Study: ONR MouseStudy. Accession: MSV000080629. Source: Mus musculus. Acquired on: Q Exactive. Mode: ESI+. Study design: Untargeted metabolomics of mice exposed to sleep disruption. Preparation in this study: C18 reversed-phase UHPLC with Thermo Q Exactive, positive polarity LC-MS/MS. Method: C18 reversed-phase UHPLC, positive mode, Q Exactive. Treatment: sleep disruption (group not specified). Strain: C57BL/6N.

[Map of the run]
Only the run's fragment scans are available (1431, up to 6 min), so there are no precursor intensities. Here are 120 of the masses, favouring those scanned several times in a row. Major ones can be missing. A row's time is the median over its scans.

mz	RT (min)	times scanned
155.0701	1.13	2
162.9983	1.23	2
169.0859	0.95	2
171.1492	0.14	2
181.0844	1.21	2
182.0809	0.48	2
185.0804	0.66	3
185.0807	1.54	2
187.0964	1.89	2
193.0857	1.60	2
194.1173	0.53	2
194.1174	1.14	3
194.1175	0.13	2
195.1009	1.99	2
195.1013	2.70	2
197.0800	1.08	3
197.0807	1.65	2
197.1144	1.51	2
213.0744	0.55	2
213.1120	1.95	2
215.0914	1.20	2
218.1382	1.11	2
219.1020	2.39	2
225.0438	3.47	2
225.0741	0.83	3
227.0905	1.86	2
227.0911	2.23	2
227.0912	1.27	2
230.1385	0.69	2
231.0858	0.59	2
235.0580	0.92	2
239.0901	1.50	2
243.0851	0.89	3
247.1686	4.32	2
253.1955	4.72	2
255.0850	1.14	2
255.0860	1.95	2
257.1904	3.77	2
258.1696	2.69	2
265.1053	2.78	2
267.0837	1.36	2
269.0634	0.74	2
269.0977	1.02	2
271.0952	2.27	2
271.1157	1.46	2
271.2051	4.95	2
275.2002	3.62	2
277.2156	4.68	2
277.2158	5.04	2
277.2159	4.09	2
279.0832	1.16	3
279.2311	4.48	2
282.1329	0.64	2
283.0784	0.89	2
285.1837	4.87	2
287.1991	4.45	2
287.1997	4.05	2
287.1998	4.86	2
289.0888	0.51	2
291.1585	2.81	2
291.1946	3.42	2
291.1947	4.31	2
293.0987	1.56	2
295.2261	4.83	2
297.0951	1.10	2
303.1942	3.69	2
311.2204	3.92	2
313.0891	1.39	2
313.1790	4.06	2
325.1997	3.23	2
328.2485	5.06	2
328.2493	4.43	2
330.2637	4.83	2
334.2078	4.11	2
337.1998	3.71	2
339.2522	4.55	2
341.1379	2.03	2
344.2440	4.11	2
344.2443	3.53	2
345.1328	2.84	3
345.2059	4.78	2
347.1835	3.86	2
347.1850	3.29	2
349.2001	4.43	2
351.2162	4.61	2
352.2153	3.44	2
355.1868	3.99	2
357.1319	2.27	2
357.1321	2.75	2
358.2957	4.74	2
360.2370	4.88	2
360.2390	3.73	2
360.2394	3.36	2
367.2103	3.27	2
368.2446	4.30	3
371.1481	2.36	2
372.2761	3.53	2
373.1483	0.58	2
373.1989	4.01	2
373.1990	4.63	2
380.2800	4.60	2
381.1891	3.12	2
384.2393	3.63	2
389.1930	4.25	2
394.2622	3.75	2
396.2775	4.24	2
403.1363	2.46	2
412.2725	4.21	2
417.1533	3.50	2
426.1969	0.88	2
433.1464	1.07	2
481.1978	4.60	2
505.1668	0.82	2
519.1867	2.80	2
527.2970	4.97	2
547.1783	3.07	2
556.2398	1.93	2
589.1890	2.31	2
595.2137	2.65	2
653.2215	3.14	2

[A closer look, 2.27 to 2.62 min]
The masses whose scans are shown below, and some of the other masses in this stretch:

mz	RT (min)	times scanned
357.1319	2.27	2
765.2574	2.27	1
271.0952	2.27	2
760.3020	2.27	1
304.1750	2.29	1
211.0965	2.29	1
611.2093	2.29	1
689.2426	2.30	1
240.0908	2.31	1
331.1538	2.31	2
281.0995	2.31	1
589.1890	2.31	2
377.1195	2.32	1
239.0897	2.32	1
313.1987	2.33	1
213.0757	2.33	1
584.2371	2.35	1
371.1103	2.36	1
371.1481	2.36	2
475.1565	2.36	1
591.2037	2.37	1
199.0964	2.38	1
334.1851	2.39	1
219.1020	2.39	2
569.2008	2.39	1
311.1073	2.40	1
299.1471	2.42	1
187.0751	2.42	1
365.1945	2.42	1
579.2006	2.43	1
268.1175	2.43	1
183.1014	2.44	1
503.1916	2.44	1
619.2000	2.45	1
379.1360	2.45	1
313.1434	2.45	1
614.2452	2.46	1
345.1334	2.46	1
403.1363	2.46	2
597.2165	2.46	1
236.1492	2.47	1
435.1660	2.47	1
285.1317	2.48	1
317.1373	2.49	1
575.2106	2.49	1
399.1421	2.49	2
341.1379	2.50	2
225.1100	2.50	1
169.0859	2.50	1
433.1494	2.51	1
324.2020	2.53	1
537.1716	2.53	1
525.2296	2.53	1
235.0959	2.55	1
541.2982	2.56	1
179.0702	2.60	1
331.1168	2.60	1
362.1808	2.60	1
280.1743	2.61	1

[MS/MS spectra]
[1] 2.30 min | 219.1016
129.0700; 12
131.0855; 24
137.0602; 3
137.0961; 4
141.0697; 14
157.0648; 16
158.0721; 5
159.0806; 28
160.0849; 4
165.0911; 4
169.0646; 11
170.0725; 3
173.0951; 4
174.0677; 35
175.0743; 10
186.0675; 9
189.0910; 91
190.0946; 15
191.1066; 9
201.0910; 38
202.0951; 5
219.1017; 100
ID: Ion formula C13H15O3+; adduct and structure open.
Peak formulas, by exact mass:
  129.0700: C10H9+
  131.0855: C10H11+
  137.0961: C9H13O+
  141.0697: C11H9+
  157.0648: C11H9O+
  159.0806: C11H11O+
  165.0911: C10H13O2+
  169.0646: C12H9O+
  174.0677: C11H10O2+•
  186.0675: C12H10O2+•
  189.0910: C12H13O2+
  191.1066: C12H15O2+
  201.0910: C13H13O2+
  219.1017: precursor

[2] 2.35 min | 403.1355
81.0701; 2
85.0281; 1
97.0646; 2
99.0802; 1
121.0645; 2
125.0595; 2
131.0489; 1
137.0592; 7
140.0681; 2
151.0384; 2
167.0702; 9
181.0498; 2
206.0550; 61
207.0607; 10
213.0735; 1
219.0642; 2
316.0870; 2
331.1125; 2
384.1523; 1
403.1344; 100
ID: Tentatively COc1cc(C(O)C(CO)Oc2c(OC)cc(CO)cc2OC)ccc1O or a related isomer (C19H24O8, [M+Na]+). Class: Dibenzylbutane lignans.
Candidates for C19H24O8 [M+Na]+, with the chance of each:
  COc1cc(C(O)C(CO)Oc2c(OC)cc(CO)cc2OC)ccc1O 39%
  something else 61%
Peak formulas, by exact mass:
  137.0592: C8H9O2+
  167.0702: C9H11O3+
  206.0550: C9H11NaO4+•
  403.1344: precursor

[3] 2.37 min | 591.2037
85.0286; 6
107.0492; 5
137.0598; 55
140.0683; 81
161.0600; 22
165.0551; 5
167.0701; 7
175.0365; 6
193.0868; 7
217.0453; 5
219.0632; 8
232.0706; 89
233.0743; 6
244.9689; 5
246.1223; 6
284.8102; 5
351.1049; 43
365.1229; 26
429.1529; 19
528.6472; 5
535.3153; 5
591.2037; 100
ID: Ion C27H36NaO13+, likely [M+Na]+ of C27H36O13; structure open.
Candidates for C27H36O13 [M+Na]+, with the chance of each:
  Citrusin B, COc1cc(C(O)C(CO)Oc2c(OC)cc(C=CCO)cc2OC)ccc1OC1OC(CO)C(O)C(O)C1O 25%
  Guaiacylglycerol beta-sinapyl ether 7-O-glucoside, COc1cc(C(OC2OC(CO)C(O)C(O)C2O)C(CO)Oc2c(OC)cc(C=CCO)cc2OC)ccc1O 7%
  COc1cc(C(O)C(COC2OC(CO)C(O)C(O)C2O)Oc2c(OC)cc(C=CCO)cc2OC)ccc1O 6%
  something else 62%
Peak formulas, by exact mass:
  85.0286: C4H5O2+
  107.0492: C7H7O+
  137.0598: C8H9O2+
  161.0600: C10H9O2+
  165.0551: C9H9O3+
  167.0701: C9H11O3+
  175.0365: C8H8NaO3+
  193.0868: C11H13O3+
  219.0632: C10H12NaO4+
  232.0706: C11H13NaO4+•
  351.1049: C15H20NaO8+
  365.1229: C18H21O8+
  429.1529: C21H26NaO8+
  591.2037: precursor

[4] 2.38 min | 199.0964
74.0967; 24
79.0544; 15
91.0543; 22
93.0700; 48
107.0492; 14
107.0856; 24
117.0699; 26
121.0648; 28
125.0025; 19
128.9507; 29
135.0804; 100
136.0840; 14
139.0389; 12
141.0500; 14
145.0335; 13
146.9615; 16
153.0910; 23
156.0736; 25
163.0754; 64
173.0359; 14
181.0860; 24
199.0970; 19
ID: Ion C10H15O4+, likely [M+H]+ of C10H14O4; structure open.
Peak formulas, by exact mass:
  79.0544: C6H7+
  91.0543: C7H7+
  93.0700: C7H9+
  107.0492: C7H7O+
  107.0856: C8H11+
  117.0699: C9H9+
  121.0648: C8H9O+
  135.0804: C9H11O+
  139.0389: C7H7O3+
  153.0910: C9H13O2+
  163.0754: C10H11O2+
  181.0860: C10H13O3+
  199.0970: precursor

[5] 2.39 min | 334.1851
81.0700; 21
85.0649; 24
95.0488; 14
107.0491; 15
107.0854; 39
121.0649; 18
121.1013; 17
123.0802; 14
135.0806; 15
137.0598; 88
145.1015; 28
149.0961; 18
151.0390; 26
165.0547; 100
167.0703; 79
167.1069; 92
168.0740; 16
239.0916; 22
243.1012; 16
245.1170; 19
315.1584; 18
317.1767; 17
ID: Tentative composition C15H28NO7+.
Peak formulas, by exact mass:
  81.0700: C6H9+
  85.0649: C5H9O+
  95.0488: C6H7O+
  107.0491: C7H7O+
  107.0854: C8H11+
  121.0649: C8H9O+
  121.1013: C9H13+
  123.0802: C8H11O+
  135.0806: C9H11O+
  137.0598: C8H9O2+
  145.1015: C11H13+
  149.0961: C10H13O+
  151.0390: C8H7O3+
  165.0547: C9H9O3+
  167.0703: C9H11O3+
  167.1069: C10H15O2+
  239.0916: C12H15O5+
  245.1170: C15H17O3+

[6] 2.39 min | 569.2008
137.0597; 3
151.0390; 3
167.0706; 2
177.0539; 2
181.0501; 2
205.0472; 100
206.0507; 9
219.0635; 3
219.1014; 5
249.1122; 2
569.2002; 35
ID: Ion C28H34NaO11+, likely [M+Na]+ of C28H34O11; structure open.
Peak formulas, by exact mass:
  205.0472: C9H10NaO4+
  219.1014: C13H15O3+
  569.2002: precursor

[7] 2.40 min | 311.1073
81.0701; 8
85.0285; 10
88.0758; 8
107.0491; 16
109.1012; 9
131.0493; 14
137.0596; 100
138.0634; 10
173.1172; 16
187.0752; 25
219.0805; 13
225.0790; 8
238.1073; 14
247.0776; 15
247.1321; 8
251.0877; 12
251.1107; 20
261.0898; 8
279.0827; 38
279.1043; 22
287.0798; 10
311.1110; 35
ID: Reads as calcium adduct ion (CaC16H19N2O2+).

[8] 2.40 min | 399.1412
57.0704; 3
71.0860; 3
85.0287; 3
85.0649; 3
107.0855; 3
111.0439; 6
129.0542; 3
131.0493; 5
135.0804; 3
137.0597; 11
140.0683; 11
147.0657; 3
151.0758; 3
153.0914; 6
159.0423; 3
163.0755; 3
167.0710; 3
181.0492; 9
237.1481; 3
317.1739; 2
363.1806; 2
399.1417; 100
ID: Tentative composition C20H24NaO7+.
Peak formulas, by exact mass:
  57.0704: C4H9+
  71.0860: C5H11+
  85.0287: C4H5O2+
  85.0649: C5H9O+
  107.0855: C8H11+
  111.0439: C6H7O2+
  129.0542: C6H9O3+
  131.0493: C9H7O+
  135.0804: C9H11O+
  137.0597: C8H9O2+
  147.0657: C6H11O4+
  151.0758: C9H11O2+
  153.0914: C9H13O2+
  159.0423: C8H8NaO2+
  163.0755: C10H11O2+
  167.0710: C9H11O3+
  181.0492: C9H9O4+
  237.1481: C14H21O3+
  399.1417: precursor

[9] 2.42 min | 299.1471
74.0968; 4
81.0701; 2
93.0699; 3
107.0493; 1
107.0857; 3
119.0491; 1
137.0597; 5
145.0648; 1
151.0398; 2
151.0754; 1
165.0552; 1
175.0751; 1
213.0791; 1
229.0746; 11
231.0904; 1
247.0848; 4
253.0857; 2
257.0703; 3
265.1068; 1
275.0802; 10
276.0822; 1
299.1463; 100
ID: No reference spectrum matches. Formula: undetermined. Low-mass fragments fit 107.0857 C8H11+, 107.0493 C7H7O+, 93.0699 C7H9+, 81.0701 C6H9+, 74.0968 C4H12N+.

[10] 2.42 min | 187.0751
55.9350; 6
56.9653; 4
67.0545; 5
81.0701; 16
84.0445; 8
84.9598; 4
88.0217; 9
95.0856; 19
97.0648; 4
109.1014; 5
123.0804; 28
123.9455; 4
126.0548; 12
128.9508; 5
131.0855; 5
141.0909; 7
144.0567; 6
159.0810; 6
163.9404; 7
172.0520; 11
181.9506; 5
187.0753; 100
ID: Tentative composition C12H11O2+.

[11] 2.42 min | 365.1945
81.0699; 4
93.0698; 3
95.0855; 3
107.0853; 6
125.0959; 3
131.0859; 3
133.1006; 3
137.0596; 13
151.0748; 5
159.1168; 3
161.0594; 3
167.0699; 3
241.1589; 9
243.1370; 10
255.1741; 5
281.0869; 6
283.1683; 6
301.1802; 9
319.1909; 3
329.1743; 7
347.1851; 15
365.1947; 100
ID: Ion C20H29O6+, likely [M+H]+ of C20H28O6; structure open.
Peak formulas, by exact mass:
  81.0699: C6H9+
  93.0698: C7H9+
  95.0855: C7H11+
  107.0853: C8H11+
  125.0959: C8H13O+
  131.0859: C10H11+
  133.1006: C10H13+
  137.0596: C8H9O2+
  151.0748: C9H11O2+
  159.1168: C12H15+
  161.0594: C10H9O2+
  167.0699: C9H11O3+
  241.1589: C17H21O+
  243.1370: C16H19O2+
  255.1741: C18H23O+
  283.1683: C19H23O2+
  301.1802: C19H25O3+
  319.1909: C19H27O4+
  329.1743: C20H25O4+
  347.1851: C20H27O5+
  365.1947: precursor

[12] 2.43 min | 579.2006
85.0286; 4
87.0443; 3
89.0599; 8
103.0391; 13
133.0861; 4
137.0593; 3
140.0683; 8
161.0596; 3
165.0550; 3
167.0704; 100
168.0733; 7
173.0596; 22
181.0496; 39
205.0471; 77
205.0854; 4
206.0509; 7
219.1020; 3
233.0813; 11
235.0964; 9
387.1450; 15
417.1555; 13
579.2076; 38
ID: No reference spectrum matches. Formula: undetermined. Low-mass fragments fit 103.0391 C4H7O3+, 89.0599 C4H9O2+.

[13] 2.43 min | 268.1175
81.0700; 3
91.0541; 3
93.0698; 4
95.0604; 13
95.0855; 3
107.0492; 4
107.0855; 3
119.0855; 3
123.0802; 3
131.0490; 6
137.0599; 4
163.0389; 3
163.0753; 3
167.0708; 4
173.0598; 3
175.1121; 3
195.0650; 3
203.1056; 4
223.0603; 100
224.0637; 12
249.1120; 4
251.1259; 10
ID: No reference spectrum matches. Candidate ion formulas, none certain: C13H18NO5+ 0.33. Neutral losses: C2H7N to 223.0603. Low-mass fragments fit 95.0604 C5H7N2+.

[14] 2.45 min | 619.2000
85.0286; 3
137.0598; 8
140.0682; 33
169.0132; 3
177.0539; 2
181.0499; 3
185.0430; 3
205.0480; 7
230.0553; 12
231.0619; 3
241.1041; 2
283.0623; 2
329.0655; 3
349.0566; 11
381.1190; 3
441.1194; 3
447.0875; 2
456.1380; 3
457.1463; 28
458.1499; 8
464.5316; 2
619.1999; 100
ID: Tentative composition C28H36NaO14+.
Peak formulas, by exact mass:
  85.0286: C4H5O2+
  137.0598: C8H9O2+
  169.0132: C7H5O5+
  177.0539: C10H9O3+
  181.0499: C9H9O4+
  185.0430: C6H10NaO5+
  205.0480: C9H10NaO4+
  230.0553: C11H11NaO4+•
  231.0619: C11H12NaO4+
  241.1041: C10H18NaO5+
  283.0623: C7H16NaO10+
  329.0655: C17H13O7+
  349.0566: C16H13O9+
  381.1190: C18H21O9+
  441.1194: C14H26NaO14+
  447.0875: C19H20NaO11+
  457.1463: C22H26NaO9+
  619.1999: precursor

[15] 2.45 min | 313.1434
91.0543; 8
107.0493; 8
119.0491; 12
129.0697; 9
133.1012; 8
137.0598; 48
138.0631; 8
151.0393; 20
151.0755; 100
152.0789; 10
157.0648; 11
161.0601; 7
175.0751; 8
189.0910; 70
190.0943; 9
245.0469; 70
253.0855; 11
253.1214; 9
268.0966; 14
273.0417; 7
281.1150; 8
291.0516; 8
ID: Tentative composition C19H21O4+.
Peak formulas, by exact mass:
  91.0543: C7H7+
  107.0493: C7H7O+
  119.0491: C8H7O+
  129.0697: C10H9+
  133.1012: C10H13+
  137.0598: C8H9O2+
  151.0393: C8H7O3+
  151.0755: C9H11O2+
  157.0648: C11H9O+
  161.0601: C10H9O2+
  175.0751: C11H11O2+
  189.0910: C12H13O2+
  253.0855: C16H13O3+
  253.1214: C17H17O2+

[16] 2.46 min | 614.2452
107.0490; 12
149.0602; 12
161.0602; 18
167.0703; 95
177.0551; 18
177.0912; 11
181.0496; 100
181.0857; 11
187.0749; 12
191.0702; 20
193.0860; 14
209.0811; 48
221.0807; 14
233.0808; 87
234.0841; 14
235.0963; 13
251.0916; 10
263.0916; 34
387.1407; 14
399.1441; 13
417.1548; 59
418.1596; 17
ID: Tentatively COc1cc(C(=O)C2COC(c3cc(OC)c(OC4OC(CO)C(O)C(O)C4O)c(OC)c3)C2CO)cc(OC)c1O or a related isomer (C28H36O14, [M+NH4]+). Class: Lignan glycosides.
Peak formulas, by exact mass:
  107.0490: C7H7O+
  149.0602: C9H9O2+
  161.0602: C10H9O2+
  167.0703: C9H11O3+
  177.0551: C10H9O3+
  177.0912: C11H13O2+
  181.0496: C9H9O4+
  181.0857: C10H13O3+
  187.0749: C12H11O2+
  191.0702: C11H11O3+
  193.0860: C11H13O3+
  209.0811: C11H13O4+
  221.0807: C12H13O4+
  233.0808: C13H13O4+
  235.0963: C13H15O4+
  251.0916: C13H15O5+
  263.0916: C14H15O5+
  417.1548: C22H25O8+

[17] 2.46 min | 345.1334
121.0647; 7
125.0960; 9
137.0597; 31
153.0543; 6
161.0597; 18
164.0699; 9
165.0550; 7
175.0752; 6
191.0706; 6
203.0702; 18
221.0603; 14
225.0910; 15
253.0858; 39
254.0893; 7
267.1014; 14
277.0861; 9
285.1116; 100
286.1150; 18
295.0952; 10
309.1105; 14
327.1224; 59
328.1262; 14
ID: Ion C19H21O6+, likely [M+H]+ of C19H20O6; structure open.
Peak formulas, by exact mass:
  121.0647: C8H9O+
  125.0960: C8H13O+
  137.0597: C8H9O2+
  153.0543: C8H9O3+
  161.0597: C10H9O2+
  165.0550: C9H9O3+
  175.0752: C11H11O2+
  191.0706: C11H11O3+
  203.0702: C12H11O3+
  225.0910: C15H13O2+
  253.0858: C16H13O3+
  267.1014: C17H15O3+
  277.0861: C18H13O3+
  285.1116: C17H17O4+
  295.0952: C18H15O4+
  309.1105: C19H17O4+
  327.1224: C19H19O5+

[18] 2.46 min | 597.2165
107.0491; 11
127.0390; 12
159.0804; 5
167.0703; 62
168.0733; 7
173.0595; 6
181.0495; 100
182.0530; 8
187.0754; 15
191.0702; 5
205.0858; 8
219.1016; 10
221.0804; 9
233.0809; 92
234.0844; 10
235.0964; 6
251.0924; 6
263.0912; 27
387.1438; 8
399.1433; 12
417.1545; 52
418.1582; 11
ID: Elutes with scan 16, and the two masses fit one molecule, C28H36O14, as [M+NH4]+ there and [M+H]+ here. Tentatively COc1cc(C(=O)C2COC(c3cc(OC)c(OC4OC(CO)C(O)C(O)C4O)c(OC)c3)C2CO)cc(OC)c1O or a related isomer (C28H36O14, [M+H]+). Class: Lignan glycosides.
Peak formulas, by exact mass:
  107.0491: C7H7O+
  127.0390: C6H7O3+
  159.0804: C11H11O+
  167.0703: C9H11O3+
  173.0595: C11H9O2+
  181.0495: C9H9O4+
  187.0754: C12H11O2+
  191.0702: C11H11O3+
  205.0858: C12H13O3+
  219.1016: C13H15O3+
  221.0804: C12H13O4+
  233.0809: C13H13O4+
  235.0964: C13H15O4+
  251.0924: C13H15O5+
  263.0912: C14H15O5+
  387.1438: C21H23O7+
  399.1433: C22H23O7+
  417.1545: C22H25O8+

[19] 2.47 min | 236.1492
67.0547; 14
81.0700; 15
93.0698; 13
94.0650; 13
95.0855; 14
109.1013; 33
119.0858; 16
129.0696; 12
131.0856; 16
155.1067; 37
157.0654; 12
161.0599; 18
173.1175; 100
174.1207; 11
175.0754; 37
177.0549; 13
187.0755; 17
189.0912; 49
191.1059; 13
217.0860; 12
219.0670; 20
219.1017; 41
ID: Ion C10H22NO5+, likely [M+NH4]+ of C10H18O5; structure open. This scan alone may not settle the call.
Candidates for C10H18O5 [M+NH4]+, with the chance of each:
  2-Hydroxydecanedioic acid, O=C(O)CCCCCCCC(O)C(=O)O 29%
  something else 71%
Peak formulas, by exact mass:
  67.0547: C5H7+
  81.0700: C6H9+
  93.0698: C7H9+
  95.0855: C7H11+
  109.1013: C8H13+
  119.0858: C9H11+
  129.0696: C10H9+
  155.1067: C9H15O2+
  173.1175: C9H17O3+

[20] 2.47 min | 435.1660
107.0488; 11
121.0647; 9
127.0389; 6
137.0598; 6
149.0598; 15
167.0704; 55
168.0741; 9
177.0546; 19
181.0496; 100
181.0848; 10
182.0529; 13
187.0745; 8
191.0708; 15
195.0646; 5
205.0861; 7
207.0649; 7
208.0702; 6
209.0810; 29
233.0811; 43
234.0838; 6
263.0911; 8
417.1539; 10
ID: Ion C22H27O9+, likely [M+H]+ of C22H26O9; structure open. This scan alone may not settle the call.
Candidates for C22H26O9 [M+H]+, with the chance of each:
  Ciwujiatone, COc1cc(C(=O)C2COC(c3cc(OC)c(O)c(OC)c3)C2CO)cc(OC)c1O 32%
  something else 68%
Peak formulas, by exact mass:
  107.0488: C7H7O+
  121.0647: C8H9O+
  127.0389: C6H7O3+
  137.0598: C8H9O2+
  149.0598: C9H9O2+
  167.0704: C9H11O3+
  177.0546: C10H9O3+
  181.0496: C9H9O4+
  187.0745: C12H11O2+
  191.0708: C11H11O3+
  195.0646: C10H11O4+
  205.0861: C12H13O3+
  207.0649: C11H11O4+
  209.0810: C11H13O4+
  233.0811: C13H13O4+
  263.0911: C14H15O5+
  417.1539: C22H25O8+

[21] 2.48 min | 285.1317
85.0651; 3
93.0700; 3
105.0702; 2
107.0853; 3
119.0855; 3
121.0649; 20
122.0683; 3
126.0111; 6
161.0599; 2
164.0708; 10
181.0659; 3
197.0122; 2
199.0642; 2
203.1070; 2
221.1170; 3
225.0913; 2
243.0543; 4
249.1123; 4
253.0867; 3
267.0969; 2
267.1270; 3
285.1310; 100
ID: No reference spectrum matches. Formula: undetermined. Neutral losses: CH2O2 + H2O to 221.1170. Low-mass fragments fit 121.0649 C8H9O+, 119.0855 C9H11+, 107.0853 C8H11+, 105.0702 C8H9+, 93.0700 C7H9+, 85.0651 C5H9O+.

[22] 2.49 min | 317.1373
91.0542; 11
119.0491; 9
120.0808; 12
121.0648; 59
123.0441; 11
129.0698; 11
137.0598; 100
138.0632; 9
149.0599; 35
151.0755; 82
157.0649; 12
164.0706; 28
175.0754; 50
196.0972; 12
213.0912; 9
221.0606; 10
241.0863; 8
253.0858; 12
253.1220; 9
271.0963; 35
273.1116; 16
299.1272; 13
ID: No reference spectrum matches. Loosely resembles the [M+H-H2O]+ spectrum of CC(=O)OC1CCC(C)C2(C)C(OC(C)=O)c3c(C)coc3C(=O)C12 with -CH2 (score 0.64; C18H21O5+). Candidate ion formulas, none certain: C12H22N4O4P+ 0.47. Neutral losses: H2O to 299.1272, C2H6O to 271.0963. Low-mass fragments fit 129.0698 C10H9+, 123.0441 C7H7O2+, 120.0808 C8H10N+, 91.0542 C7H7+.

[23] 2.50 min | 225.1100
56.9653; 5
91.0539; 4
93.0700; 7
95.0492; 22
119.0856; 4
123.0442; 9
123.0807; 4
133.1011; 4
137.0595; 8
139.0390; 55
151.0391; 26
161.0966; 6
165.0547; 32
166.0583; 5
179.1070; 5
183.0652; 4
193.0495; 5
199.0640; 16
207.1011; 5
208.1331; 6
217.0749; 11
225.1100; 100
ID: Tentative composition C10H18NaO4+. The call may need more than this one scan.

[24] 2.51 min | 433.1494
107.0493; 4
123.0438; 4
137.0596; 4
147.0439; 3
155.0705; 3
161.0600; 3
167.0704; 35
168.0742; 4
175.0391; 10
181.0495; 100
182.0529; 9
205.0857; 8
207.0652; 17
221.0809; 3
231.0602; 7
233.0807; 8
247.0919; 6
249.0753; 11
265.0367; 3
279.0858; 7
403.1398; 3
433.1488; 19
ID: Ion C22H25O9+, likely [M+H]+ of C22H24O9; structure open.
Candidates for C22H24O9 [M+H]+, with the chance of each:
  COc1cc(CC2C(=O)OCC2C(=O)c2cc(OC)c(O)c(OC)c2)cc(OC)c1O (in silico) 9%
  COc1cc(C2OC(=O)C3C(c4cc(OC)c(O)c(OC)c4)OCC23)cc(OC)c1O (in silico) 5%
  C=C(C(=O)c1cc(OC)c(O)c(OC)c1)C(CO)C(=O)c1cc(OC)c(O)c(OC)c1 3%
  something else 83%
Peak formulas, by exact mass:
  107.0493: C7H7O+
  167.0704: C9H11O3+
  175.0391: C10H7O3+
  181.0495: C9H9O4+
  205.0857: C12H13O3+
  207.0652: C11H11O4+
  233.0807: C13H13O4+
  249.0753: C13H13O5+
  279.0858: C14H15O6+
  433.1488: precursor

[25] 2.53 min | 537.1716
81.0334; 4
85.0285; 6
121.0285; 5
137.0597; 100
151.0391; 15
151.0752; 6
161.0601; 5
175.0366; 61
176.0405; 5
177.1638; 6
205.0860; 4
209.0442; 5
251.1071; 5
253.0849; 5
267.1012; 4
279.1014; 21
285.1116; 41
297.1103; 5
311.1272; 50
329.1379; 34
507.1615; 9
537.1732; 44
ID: Ion C27H30NaO10+, likely [M+Na]+ of C27H30O10; structure open. This scan alone may not settle the call.
Candidates for C27H30O10 [M+Na]+, with the chance of each:
  COc1cc(C(CO)C(=O)c2ccc(OC(CO)C(O)c3ccc(O)c(OC)c3)c(OC)c2)ccc1O 34%
  something else 66%
Peak formulas, by exact mass:
  81.0334: C5H5O+
  85.0285: C4H5O2+
  121.0285: C7H5O2+
  137.0597: C8H9O2+
  151.0391: C8H7O3+
  151.0752: C9H11O2+
  161.0601: C10H9O2+
  175.0366: C8H8NaO3+
  177.1638: C13H21+
  205.0860: C12H13O3+
  209.0442: C10H9O5+
  251.1071: C17H15O2+
  279.1014: C18H15O3+
  285.1116: C17H17O4+
  297.1103: C16H18NaO4+
  311.1272: C19H19O4+
  507.1615: C26H28NaO9+
  537.1732: precursor

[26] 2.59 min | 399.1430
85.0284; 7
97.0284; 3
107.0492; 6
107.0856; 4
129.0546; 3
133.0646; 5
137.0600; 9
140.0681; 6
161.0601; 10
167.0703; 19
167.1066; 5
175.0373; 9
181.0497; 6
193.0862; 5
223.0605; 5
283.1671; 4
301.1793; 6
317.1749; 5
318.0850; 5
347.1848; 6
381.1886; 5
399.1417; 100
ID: Tentative composition C22H23O7+.
Peak formulas, by exact mass:
  85.0284: C4H5O2+
  97.0284: C5H5O2+
  107.0492: C7H7O+
  107.0856: C8H11+
  129.0546: C6H9O3+
  133.0646: C9H9O+
  137.0600: C8H9O2+
  161.0601: C10H9O2+
  167.0703: C9H11O3+
  167.1066: C10H15O2+
  181.0497: C9H9O4+
  193.0862: C11H13O3+
  223.0605: C11H11O5+
  399.1417: precursor

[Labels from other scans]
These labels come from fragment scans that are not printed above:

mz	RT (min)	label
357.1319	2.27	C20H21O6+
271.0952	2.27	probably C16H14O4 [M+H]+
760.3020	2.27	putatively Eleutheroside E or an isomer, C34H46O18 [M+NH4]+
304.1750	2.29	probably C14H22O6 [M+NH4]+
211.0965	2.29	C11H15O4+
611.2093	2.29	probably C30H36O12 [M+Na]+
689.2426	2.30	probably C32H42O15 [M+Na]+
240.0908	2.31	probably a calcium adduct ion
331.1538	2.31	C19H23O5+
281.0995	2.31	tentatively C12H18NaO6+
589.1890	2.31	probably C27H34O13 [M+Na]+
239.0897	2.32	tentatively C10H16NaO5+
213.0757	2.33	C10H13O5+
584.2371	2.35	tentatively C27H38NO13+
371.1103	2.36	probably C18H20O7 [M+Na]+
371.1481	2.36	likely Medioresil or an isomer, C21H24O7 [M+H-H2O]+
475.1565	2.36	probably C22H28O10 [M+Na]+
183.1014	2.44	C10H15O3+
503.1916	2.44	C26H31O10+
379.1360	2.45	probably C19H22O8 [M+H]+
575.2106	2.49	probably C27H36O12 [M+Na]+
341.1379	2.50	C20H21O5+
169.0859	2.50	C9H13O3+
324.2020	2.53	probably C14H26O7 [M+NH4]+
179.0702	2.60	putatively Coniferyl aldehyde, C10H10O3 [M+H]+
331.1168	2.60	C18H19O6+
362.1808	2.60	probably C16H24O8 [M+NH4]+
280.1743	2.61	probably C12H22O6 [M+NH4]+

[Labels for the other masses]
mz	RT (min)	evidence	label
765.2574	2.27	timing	probably [M+Na]+ of the molecule that gives 760.3020 (putatively Eleutheroside E or an isomer)
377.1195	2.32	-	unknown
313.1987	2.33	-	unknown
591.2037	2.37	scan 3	probably C27H36O13 [M+Na]+
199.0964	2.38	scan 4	probably C10H14O4 [M+H]+
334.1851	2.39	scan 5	tentatively C15H28NO7+
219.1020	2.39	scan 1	C13H15O3+
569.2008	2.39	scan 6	probably C28H34O11 [M+Na]+
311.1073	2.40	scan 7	probably a calcium adduct ion
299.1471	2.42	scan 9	unknown
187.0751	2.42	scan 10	tentatively C12H11O2+
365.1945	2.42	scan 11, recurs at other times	probably C20H28O6 [M+H]+ (perhaps background, or a peak's tail)
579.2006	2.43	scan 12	unknown
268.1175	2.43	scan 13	unknown
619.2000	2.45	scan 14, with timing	probably [M+Na]+ of the molecule that gives 597.2165 (C28H36O14)
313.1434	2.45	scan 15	tentatively C19H21O4+
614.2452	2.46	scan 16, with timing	probably [M+NH4]+ of the molecule that gives 597.2165 (C28H36O14)
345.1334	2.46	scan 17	probably C19H20O6 [M+H]+
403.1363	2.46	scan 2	tentatively COc1cc(C(O)C(CO)Oc2c(OC)cc(CO)cc2OC)ccc1O or an isomer, C19H24O8 [M+Na]+
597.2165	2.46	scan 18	tentatively COc1cc(C(=O)C2COC(c3cc(OC)c(OC4OC(CO)C(O)C(O)C4O)c(OC)c3)C2CO)cc(OC)c1O or an isomer, C28H36O14 [M+H]+
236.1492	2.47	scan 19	probably C10H18O5 [M+NH4]+
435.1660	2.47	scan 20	probably C22H26O9 [M+H]+
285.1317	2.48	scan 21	unknown
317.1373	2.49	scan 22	unknown
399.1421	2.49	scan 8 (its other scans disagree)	tentatively C20H24NaO7+
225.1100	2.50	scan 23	tentatively C10H18NaO4+
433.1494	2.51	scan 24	probably C22H24O9 [M+H]+
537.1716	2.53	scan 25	probably C27H30O10 [M+Na]+
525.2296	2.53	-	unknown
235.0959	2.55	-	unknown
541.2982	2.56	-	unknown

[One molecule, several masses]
- At 2.27 min, 2 masses probably come from one molecule, putatively Eleutheroside E or an isomer (C34H46O18): 760.3020 [M+NH4]+ and 765.2574 [M+Na]+.
- At 2.46 min, 3 masses probably come from one molecule, tentatively COc1cc(C(=O)C2COC(c3cc(OC)c(OC4OC(CO)C(O)C(O)C4O)c(OC)c3)C2CO)cc(OC)c1O or an isomer (C28H36O14): 597.2165 [M+H]+, 619.2000 [M+Na]+ and 614.2452 [M+NH4]+.